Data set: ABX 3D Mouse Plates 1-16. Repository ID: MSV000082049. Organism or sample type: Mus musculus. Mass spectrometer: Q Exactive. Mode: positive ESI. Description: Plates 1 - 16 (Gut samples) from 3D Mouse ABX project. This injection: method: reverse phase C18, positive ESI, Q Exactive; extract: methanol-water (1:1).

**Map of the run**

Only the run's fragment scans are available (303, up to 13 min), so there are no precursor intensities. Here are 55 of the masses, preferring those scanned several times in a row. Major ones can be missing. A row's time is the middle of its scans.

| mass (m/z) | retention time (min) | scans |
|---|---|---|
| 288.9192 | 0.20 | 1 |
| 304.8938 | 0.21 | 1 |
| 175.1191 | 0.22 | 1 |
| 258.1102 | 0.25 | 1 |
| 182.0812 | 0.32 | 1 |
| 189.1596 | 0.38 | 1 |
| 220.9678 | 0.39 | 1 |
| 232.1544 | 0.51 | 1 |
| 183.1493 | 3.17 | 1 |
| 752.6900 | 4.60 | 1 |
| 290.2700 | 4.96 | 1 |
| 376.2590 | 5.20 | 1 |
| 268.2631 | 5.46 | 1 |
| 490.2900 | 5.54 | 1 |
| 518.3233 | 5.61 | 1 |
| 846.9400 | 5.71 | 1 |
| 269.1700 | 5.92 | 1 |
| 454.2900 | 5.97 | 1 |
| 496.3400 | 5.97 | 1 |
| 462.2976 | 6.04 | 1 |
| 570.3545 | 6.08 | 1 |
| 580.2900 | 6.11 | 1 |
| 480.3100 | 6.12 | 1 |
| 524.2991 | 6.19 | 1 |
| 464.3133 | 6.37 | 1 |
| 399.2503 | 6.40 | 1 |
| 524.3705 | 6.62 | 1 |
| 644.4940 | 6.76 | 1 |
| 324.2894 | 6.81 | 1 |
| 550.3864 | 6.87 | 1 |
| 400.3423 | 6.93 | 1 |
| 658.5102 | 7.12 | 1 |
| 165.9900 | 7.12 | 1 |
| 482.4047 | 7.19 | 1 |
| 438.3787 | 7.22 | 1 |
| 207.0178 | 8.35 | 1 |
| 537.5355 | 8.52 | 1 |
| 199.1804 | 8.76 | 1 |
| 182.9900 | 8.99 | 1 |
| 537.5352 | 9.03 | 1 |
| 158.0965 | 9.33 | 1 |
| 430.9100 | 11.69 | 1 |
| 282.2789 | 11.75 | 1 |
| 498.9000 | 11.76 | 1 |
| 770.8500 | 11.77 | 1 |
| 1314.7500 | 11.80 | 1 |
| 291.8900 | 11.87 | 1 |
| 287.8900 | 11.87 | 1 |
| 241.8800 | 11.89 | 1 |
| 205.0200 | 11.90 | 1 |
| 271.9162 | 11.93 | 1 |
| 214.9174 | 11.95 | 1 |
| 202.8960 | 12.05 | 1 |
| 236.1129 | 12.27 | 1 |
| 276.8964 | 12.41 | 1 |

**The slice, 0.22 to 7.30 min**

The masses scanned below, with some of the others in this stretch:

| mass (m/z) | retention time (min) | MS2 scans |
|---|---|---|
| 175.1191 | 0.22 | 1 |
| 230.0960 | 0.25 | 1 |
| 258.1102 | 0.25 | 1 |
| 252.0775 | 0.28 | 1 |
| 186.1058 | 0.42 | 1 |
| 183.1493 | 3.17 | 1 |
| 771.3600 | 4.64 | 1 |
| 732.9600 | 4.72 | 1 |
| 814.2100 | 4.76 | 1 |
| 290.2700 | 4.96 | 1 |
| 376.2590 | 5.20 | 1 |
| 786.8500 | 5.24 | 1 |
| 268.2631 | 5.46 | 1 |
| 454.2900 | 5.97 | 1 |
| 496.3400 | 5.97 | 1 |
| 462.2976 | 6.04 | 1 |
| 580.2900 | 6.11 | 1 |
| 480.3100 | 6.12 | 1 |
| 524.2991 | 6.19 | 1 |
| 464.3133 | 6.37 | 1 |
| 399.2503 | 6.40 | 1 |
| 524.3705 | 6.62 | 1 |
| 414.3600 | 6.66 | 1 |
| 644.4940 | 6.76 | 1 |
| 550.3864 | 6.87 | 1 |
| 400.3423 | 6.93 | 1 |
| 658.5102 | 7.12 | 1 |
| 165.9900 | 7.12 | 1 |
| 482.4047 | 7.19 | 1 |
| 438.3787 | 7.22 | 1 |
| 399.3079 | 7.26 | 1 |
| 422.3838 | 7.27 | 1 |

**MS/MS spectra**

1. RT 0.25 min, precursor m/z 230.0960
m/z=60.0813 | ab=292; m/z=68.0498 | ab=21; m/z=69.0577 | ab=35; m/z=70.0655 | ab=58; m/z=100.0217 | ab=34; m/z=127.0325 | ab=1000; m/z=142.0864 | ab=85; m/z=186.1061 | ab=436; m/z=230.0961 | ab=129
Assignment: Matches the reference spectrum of Ergothioneine. Formula C9H15N3O2S, ion [M+H]+, structure C[N+](C)(C)C(Cc1c[nH]c(=S)[nH]1)C(=O)[O-]. (Organic acids and derivatives / Carboxylic acids and derivatives).
Peaks: 60.0813: C3H10N+ protonated trimethylamine; 68.0498: C4H6N+; 100.0217: C4H6NS+; 127.0325: C5H7N2S+; 186.1061: C8H16N3S+ (CO2 lost); 230.0961: C9H16N3O2S+ (precursor)

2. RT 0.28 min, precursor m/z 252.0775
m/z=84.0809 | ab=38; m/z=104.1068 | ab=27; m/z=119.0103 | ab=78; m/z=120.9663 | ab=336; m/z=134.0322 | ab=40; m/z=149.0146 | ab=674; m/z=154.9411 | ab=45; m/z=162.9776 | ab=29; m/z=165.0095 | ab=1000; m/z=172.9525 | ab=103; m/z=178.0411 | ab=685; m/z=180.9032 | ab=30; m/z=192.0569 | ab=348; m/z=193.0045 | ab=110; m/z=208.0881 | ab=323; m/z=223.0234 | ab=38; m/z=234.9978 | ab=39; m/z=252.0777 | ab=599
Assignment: Elutes with scan 1, and together they fit one molecule, C9H15N3O2S, as [M+H]+ there and [M+Na]+ here. So this ion is probably C9H15N3NaO2S+.
Peaks: 119.0103: C5H4NaO2+; 149.0146: C5H6N2NaS+; 165.0095: C5H6N2NaOS+ (C4H9NO lost); 178.0411: C6H9N3NaS+ (C3H6O2 lost); 192.0569: C7H11N3NaS+ (C2H4O2 lost); 193.0045: C6H6N2NaO2S+ (C3H9N lost); 208.0881: C8H15N3NaS+ (CO2 lost); 252.0777: C9H15N3NaO2S+ (precursor)

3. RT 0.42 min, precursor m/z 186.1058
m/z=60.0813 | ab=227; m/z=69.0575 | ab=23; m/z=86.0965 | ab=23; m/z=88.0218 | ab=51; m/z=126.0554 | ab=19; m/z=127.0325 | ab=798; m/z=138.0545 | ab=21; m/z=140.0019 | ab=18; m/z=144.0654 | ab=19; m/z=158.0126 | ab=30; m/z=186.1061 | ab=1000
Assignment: Ion formula C8H16N3S+; adduct and structure open. (p = 1.00).
Peaks: 60.0813: C3H10N+; 88.0218: C3H6NS+ (C5H10N2 lost); 127.0325: C5H7N2S+ (C3H9N lost); 186.1061: C8H16N3S+ (precursor)
Structure candidates for C8H16N3S [M]+, most likely first: C[N+](C)(C)CCc1c[nH]c(=S)[nH]1 26%; not listed 74%

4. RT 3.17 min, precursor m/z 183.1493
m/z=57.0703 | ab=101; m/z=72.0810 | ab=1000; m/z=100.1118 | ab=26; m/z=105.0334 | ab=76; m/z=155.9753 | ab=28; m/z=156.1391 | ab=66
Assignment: Likely formula C10H18N2O ([M+H]+, ion C10H19N2O+). (p = 0.95).
Peaks: 57.0703: C4H9+; 72.0810: C4H10N+; 156.1391: C9H18NO+ (HCN lost)

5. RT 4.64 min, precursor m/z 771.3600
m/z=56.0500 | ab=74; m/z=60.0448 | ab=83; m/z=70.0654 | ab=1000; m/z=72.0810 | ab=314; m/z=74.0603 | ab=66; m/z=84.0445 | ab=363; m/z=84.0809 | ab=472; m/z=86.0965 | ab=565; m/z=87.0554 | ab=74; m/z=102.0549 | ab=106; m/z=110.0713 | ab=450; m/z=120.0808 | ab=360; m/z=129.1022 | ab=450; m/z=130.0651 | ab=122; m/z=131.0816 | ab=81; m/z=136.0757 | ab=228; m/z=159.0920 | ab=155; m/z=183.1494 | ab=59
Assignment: By mass alone: 159.0920 C10H11N2+, 136.0757 C8H10NO+, 131.0816 C5H11N2O2+, 130.0651 C9H8N+, 129.1022 C6H13N2O+, 120.0808 C8H10N+, 110.0713 C5H8N3+, 102.0549 C4H8NO2+, 87.0554 C3H7N2O+, 86.0965 C5H12N+, 84.0809 C5H10N+, 84.0445 C4H6NO+, 74.0603 C3H8NO+, 72.0810 C4H10N+, 70.0654 C4H8N+, 60.0448 C2H6NO+, 56.0500 C3H6N+. Commonly read as 159.0920 (tryptophan immonium), 136.0757 (tyrosine immonium), 120.0808 (phenylalanine immonium), though other structures fit.

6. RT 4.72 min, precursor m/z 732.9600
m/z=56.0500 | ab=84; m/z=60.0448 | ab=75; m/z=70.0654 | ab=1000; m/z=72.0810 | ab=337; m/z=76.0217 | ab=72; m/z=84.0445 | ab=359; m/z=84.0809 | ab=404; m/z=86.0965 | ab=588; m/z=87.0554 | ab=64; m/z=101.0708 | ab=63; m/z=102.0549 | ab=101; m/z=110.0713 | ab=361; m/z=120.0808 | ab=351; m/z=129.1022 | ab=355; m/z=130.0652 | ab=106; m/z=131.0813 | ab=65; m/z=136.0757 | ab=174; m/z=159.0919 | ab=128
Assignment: By mass alone: 159.0919 C10H11N2+, 136.0757 C8H10NO+, 131.0813 C5H11N2O2+, 130.0652 C9H8N+, 129.1022 C6H13N2O+, 120.0808 C8H10N+, 110.0713 C5H8N3+, 102.0549 C4H8NO2+, 101.0708 C4H9N2O+, 87.0554 C3H7N2O+, 86.0965 C5H12N+, 84.0809 C5H10N+, 84.0445 C4H6NO+, 72.0810 C4H10N+, 70.0654 C4H8N+, 60.0448 C2H6NO+, 56.0500 C3H6N+. Commonly read as 136.0757 (tyrosine immonium), 120.0808 (phenylalanine immonium), 110.0713 (histidine immonium), though other structures fit.

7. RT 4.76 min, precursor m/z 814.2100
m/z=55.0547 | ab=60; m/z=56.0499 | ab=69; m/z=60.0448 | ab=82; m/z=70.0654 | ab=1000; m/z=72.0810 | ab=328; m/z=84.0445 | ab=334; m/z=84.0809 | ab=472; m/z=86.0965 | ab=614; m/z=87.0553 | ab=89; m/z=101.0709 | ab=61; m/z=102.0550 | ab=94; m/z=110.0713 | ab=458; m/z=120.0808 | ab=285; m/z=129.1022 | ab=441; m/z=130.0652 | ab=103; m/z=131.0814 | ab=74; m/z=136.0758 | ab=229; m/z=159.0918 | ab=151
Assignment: By mass alone: 159.0918 C10H11N2+, 136.0758 C8H10NO+, 131.0814 C5H11N2O2+, 130.0652 C9H8N+, 129.1022 C6H13N2O+, 120.0808 C8H10N+, 110.0713 C5H8N3+, 102.0550 C4H8NO2+, 101.0709 C4H9N2O+, 87.0553 C3H7N2O+, 86.0965 C5H12N+, 84.0809 C5H10N+, 84.0445 C4H6NO+, 72.0810 C4H10N+, 70.0654 C4H8N+, 60.0448 C2H6NO+, 56.0499 C3H6N+, 55.0547 C4H7+. Commonly read as 159.0918 (tryptophan immonium), 136.0758 (tyrosine immonium), 120.0808 (phenylalanine immonium), though other structures fit.

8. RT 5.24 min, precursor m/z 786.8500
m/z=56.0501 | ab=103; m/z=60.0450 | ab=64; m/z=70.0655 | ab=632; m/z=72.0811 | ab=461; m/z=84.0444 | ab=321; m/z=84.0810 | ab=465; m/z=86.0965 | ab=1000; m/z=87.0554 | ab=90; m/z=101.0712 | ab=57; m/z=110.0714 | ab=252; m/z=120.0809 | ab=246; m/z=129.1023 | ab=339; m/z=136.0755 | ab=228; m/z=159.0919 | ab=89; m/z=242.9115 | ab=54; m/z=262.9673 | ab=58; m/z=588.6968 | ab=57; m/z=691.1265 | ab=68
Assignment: By mass alone: 159.0919 C10H11N2+, 136.0755 C8H10NO+, 129.1023 C6H13N2O+, 120.0809 C8H10N+, 110.0714 C5H8N3+, 101.0712 C4H9N2O+, 87.0554 C3H7N2O+, 86.0965 C5H12N+, 84.0810 C5H10N+, 84.0444 C4H6NO+, 72.0811 C4H10N+, 70.0655 C4H8N+, 60.0450 C2H6NO+, 56.0501 C3H6N+. Commonly read as 136.0755 (tyrosine immonium), 120.0809 (phenylalanine immonium), 110.0714 (histidine immonium), though other structures fit.

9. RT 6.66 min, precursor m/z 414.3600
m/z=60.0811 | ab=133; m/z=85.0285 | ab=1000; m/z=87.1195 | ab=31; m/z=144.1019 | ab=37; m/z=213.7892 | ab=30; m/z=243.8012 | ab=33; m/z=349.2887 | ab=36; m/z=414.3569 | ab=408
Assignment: Ion formula C24H48NO4+; adduct and structure open. (p = 1.00). Likely class: Fatty Acyls.
Peaks: 60.0811: C3H10N+; 85.0285: C4H5O2+; 414.3569: C24H48NO4+ (precursor)

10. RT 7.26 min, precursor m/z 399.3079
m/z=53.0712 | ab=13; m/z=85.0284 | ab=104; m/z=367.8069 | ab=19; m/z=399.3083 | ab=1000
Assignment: Likely formula C21H44O5 ([M+Na]+, ion C21H44NaO5+). (p = 0.91). Likely class: Organooxygen compounds. This ion alone may not settle the call.
Peaks: 85.0284: C4H5O2+; 399.3083: C21H44NaO5+ (precursor)

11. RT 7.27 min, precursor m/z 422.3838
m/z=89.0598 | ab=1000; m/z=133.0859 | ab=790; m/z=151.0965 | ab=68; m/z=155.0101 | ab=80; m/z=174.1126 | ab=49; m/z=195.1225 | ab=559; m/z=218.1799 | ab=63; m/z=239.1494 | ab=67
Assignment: Likely formula C23H48O5 ([M+NH4]+, ion C23H52NO5+). (p = 0.91).
Peaks: 151.0965: C6H15O4+; 174.1126: C8H16NO3+; 195.1225: C8H19O5+
Structure candidates for C23H48O5 [M+NH4]+, most likely first: 2-[2-[2-(2-pentadecoxyethoxy)ethoxy]ethoxy]ethanol, CCCCCCCCCCCCCCCOCCOCCOCCOCCO 48%; not listed 52%

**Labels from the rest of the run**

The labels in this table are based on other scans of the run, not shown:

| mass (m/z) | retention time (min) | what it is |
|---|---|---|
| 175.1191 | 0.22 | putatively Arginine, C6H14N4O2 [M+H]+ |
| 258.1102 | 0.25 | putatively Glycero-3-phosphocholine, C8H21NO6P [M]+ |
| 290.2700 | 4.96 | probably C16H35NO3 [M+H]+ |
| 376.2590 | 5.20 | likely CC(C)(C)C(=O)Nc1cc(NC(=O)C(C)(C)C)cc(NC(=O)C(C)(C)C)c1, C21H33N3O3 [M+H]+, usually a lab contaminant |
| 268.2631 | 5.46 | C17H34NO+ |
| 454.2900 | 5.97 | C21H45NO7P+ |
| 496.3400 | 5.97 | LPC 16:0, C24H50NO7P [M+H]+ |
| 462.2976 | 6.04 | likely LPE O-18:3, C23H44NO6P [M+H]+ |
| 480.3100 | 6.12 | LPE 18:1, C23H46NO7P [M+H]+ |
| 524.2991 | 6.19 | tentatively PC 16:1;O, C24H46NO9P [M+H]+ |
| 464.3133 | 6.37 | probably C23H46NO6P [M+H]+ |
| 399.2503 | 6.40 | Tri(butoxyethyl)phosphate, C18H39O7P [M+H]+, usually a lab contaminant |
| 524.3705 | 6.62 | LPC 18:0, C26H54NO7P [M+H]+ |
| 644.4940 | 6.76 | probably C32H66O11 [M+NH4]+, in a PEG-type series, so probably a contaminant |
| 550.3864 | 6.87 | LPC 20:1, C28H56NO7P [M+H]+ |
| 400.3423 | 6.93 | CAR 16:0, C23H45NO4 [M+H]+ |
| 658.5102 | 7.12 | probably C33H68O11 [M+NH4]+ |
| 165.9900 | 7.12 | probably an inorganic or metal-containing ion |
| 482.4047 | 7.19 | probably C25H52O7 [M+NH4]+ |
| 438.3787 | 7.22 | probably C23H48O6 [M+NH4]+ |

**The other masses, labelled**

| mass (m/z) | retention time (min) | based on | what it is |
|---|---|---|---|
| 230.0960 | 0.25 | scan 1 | putatively Ergothioneine, C9H15N3O2S [M+H]+ |
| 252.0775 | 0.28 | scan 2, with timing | probably [M+Na]+ of the molecule that gives 230.0960 (putatively Ergothioneine) |
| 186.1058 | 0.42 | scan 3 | C8H16N3S+ |
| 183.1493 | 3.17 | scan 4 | probably C10H18N2O [M+H]+ |
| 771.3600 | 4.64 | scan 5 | unlabelled |
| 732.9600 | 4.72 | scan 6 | unlabelled |
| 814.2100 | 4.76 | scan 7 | unlabelled |
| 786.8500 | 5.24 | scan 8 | unlabelled |
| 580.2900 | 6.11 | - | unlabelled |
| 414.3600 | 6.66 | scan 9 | C24H48NO4+ |
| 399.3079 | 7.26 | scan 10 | probably C21H44O5 [M+Na]+ |
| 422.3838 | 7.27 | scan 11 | probably C23H48O5 [M+NH4]+ |

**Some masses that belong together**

- At 0.25 min, 2 masses probably come from one molecule, putatively Ergothioneine (C9H15N3O2S): 230.0960 [M+H]+ and 252.0775 [M+Na]+.